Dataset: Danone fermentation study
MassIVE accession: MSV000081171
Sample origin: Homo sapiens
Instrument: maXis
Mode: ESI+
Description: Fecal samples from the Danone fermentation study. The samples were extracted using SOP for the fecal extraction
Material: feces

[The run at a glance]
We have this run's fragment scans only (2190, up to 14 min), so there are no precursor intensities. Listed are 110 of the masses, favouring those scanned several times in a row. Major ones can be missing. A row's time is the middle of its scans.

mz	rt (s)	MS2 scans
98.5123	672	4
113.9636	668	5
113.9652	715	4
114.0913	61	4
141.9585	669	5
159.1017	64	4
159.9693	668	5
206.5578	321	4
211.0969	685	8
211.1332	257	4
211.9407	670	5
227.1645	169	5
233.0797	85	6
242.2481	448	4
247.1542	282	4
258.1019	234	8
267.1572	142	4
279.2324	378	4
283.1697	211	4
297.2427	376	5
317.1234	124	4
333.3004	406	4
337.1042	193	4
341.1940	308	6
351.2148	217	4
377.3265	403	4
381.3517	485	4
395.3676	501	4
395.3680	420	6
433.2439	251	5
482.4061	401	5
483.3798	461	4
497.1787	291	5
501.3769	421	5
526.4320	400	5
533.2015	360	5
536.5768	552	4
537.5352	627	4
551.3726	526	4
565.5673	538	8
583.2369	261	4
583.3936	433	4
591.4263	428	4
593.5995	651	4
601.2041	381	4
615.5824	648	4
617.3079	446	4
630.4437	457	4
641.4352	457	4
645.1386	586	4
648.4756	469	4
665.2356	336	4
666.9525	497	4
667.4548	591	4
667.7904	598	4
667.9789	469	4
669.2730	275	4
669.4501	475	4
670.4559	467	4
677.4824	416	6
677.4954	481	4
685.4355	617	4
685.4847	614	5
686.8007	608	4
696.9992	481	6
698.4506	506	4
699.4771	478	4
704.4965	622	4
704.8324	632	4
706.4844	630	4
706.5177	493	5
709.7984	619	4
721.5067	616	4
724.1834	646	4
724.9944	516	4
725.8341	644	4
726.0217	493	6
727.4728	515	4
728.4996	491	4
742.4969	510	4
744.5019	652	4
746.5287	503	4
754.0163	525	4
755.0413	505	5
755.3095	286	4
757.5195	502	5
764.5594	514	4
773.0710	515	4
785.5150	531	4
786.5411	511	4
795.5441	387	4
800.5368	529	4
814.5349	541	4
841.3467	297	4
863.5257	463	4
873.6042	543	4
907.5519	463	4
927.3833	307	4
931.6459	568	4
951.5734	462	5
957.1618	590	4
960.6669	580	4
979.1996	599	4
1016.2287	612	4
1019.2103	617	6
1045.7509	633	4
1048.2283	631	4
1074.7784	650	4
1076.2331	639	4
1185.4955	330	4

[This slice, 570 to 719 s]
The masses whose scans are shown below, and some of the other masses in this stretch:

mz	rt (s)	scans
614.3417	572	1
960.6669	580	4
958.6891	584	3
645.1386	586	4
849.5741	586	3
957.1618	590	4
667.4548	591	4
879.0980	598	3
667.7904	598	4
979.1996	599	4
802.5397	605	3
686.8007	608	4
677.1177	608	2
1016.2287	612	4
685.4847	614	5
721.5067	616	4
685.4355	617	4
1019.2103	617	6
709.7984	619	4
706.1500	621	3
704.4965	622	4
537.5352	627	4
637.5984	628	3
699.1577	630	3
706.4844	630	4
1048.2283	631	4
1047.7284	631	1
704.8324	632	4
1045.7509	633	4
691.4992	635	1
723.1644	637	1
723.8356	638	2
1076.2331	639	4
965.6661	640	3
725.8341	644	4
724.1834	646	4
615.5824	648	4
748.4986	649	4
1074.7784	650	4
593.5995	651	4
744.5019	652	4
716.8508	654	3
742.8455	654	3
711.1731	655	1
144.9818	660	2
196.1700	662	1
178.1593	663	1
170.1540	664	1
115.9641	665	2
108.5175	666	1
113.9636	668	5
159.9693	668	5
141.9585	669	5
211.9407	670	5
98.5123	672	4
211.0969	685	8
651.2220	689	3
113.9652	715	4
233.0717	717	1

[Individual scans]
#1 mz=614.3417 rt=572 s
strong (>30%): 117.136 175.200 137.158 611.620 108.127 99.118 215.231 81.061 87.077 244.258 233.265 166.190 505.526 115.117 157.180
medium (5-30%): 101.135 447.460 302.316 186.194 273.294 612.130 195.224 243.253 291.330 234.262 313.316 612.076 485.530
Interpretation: By mass alone: 99.118 C7H15+.

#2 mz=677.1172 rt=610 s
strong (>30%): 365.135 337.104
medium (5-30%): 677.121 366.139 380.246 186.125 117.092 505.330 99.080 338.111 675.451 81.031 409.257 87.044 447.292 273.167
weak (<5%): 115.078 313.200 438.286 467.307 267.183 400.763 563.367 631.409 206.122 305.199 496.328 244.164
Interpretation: By mass alone: 117.092 C6H13O2+, 99.080 C6H11O+, 87.044 C4H7O2+.

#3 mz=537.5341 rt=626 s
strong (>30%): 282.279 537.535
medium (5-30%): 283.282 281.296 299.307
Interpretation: [M+H]+ of C34H68N2O2; a weak lead is N-[2-(hexadecanoylamino)ethyl]hexadecanamide, CCCCCCCCCCCCCCCC(=O)NCCNC(=O)CCCCCCCCCCCCCCC or something close to it. Confidence 0.68.
Peak assignments: 537.535: C34H69N2O2+ precursor | 299.307: C18H39N2O+ | 282.279: C18H36NO+ | 281.296: C18H37N2+

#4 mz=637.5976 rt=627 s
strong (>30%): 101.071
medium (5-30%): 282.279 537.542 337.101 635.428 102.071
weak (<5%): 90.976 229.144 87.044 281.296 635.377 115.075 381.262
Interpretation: Reads as inorganic or metal-containing ion. This scan alone may not settle the call. Confidence 0.76.

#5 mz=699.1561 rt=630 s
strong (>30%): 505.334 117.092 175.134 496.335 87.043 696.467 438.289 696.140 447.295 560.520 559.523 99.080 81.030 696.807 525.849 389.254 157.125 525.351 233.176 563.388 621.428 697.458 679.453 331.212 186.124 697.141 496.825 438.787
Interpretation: By mass alone: 117.092 C6H13O2+, 87.043 C4H7O2+.

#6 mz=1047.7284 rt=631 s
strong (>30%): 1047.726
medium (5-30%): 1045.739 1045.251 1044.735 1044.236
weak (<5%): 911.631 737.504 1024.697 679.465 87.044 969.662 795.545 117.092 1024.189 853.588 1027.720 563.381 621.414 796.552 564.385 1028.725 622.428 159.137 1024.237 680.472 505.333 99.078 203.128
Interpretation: Precursor loses HF to 1027.720. By mass alone: 87.044 C4H7O2+.

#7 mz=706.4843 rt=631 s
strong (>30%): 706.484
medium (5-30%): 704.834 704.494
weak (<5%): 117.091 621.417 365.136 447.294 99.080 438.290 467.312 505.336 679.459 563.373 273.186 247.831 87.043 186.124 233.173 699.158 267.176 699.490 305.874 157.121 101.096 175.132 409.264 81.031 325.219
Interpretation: By mass alone: 117.091 C6H13O2+, 99.080 C6H11O+, 87.043 C4H7O2+.

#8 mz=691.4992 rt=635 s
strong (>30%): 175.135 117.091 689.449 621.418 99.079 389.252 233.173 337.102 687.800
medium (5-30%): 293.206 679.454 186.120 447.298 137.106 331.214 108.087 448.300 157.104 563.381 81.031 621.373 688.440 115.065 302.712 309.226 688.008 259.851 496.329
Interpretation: By mass alone: 137.106 C8H13N2+, 117.091 C6H13O2+.

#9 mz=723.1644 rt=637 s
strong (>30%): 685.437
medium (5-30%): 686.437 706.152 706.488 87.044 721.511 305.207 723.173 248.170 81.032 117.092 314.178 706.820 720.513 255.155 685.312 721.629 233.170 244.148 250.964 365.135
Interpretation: By mass alone: 117.092 C6H13O2+, 87.044 C4H7O2+.

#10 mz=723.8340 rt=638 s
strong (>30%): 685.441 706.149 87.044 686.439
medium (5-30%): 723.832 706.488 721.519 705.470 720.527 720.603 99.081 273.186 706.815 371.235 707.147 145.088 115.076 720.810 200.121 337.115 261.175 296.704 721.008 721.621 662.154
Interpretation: By mass alone: 99.081 C6H11O+, 87.044 C4H7O2+.

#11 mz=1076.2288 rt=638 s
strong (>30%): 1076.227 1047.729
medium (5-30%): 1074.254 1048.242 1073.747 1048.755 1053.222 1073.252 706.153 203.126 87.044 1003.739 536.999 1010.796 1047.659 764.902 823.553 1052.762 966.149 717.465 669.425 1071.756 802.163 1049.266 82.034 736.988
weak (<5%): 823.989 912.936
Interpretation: By mass alone: 87.044 C4H7O2+.

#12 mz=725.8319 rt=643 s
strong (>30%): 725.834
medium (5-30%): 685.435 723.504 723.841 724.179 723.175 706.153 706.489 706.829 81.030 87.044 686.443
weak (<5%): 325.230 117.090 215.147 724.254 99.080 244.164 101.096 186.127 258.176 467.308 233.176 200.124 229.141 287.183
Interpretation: By mass alone: 99.080 C6H11O+, 87.044 C4H7O2+.

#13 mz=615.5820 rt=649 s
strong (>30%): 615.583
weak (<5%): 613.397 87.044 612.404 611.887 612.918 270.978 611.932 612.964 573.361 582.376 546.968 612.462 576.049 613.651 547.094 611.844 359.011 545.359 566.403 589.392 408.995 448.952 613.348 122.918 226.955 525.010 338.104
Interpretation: Best ion formula, uncertain: C38H76N2NaO2+. Another ion of the same compound would help confirm this.

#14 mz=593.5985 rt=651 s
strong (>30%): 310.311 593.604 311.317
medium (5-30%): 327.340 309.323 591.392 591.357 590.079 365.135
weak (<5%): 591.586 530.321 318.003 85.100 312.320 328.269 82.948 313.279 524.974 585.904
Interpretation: Formula candidates: C38H77N2O2+, score 0.19.

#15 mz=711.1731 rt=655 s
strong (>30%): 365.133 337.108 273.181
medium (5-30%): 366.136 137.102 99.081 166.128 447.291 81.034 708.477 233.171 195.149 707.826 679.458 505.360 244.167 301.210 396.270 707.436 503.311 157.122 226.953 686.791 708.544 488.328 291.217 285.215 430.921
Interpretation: By mass alone: 157.122 C9H17O2+, 99.081 C6H11O+, 81.034 C5H5O+.

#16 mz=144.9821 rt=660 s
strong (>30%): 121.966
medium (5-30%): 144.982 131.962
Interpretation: Reads as inorganic or metal-containing ion. Confidence 0.80.

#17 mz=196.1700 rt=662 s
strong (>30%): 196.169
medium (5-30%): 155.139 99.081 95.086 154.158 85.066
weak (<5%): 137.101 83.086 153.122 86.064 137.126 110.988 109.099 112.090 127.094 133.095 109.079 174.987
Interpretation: Ion formula C12H22NO+; adduct and structure open. This scan alone may not settle the call.

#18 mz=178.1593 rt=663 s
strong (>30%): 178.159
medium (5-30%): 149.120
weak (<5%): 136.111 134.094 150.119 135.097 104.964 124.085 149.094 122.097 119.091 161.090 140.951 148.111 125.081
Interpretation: Ion C12H20N+, likely [M+H]+ of C12H19N; structure open. This scan alone may not settle the call. Confidence 0.87.
Peak assignments: 178.159: C12H20N+ precursor | 149.120: C10H15N+• | 136.111: C9H14N+ (loss of C3H6) | 122.097: C8H12N+ (loss of C4H8)

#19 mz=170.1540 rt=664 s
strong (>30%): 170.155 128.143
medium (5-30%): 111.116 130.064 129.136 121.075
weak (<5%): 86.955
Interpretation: Ion C10H20NO+, likely [M+H]+ of C10H19NO; structure open. This scan alone may not settle the call. Confidence 0.84.
Peak assignments: 170.155: C10H20NO+ precursor | 128.143: C8H18N+ (loss of C2H2O)

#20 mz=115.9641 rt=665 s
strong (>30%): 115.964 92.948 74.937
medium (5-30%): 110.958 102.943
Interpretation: Reads as inorganic or metal-containing ion. Confidence 0.80.

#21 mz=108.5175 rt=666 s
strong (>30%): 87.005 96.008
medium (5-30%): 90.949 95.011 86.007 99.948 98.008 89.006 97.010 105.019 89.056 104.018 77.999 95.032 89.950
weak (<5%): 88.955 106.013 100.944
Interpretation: No annotation.

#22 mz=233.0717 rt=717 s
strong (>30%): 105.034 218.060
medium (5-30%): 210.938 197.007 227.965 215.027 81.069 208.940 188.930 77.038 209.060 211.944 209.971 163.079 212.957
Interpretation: By mass alone: 81.069 C6H9+, 77.038 C6H5+. Formula candidates: C15H9N2O+, score 0.23.

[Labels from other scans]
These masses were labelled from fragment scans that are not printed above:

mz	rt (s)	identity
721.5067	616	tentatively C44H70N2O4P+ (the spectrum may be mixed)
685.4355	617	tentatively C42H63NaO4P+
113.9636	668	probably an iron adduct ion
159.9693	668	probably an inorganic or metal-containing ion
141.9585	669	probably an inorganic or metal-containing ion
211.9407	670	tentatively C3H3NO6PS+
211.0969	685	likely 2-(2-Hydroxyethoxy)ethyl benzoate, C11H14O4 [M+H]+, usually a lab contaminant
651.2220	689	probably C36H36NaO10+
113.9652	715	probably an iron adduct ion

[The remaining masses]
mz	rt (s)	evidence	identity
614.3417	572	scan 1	unknown
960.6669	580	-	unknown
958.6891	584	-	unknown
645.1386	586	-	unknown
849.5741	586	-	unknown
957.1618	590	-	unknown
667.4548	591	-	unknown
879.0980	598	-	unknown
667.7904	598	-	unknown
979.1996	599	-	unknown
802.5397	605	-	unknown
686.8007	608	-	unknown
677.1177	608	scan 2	unknown
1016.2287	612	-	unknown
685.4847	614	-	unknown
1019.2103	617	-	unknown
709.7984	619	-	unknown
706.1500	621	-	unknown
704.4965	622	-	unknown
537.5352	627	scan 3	tentatively N-[2-(hexadecanoylamino)ethyl]hexadecanamide or an isomer, C34H68N2O2 [M+H]+, usually a lab contaminant
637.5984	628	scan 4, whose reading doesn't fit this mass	unknown
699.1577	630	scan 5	unknown
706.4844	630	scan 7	unknown
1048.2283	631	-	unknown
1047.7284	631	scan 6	unknown
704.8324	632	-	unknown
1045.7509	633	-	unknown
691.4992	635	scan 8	unknown
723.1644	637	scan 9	unknown
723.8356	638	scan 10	unknown
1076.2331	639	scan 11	unknown
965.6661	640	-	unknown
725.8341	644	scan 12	unknown
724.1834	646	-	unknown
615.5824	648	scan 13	tentatively C38H76N2NaO2+
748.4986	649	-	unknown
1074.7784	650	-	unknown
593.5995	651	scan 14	unknown
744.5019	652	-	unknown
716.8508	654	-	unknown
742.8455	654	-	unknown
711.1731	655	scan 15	unknown
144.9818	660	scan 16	probably an inorganic or metal-containing ion
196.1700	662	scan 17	probably C12H22NO+
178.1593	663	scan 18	probably C12H19N [M+H]+
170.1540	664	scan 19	probably C10H19NO [M+H]+
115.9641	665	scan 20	probably an inorganic or metal-containing ion
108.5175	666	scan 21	unknown
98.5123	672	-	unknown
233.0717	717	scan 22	unknown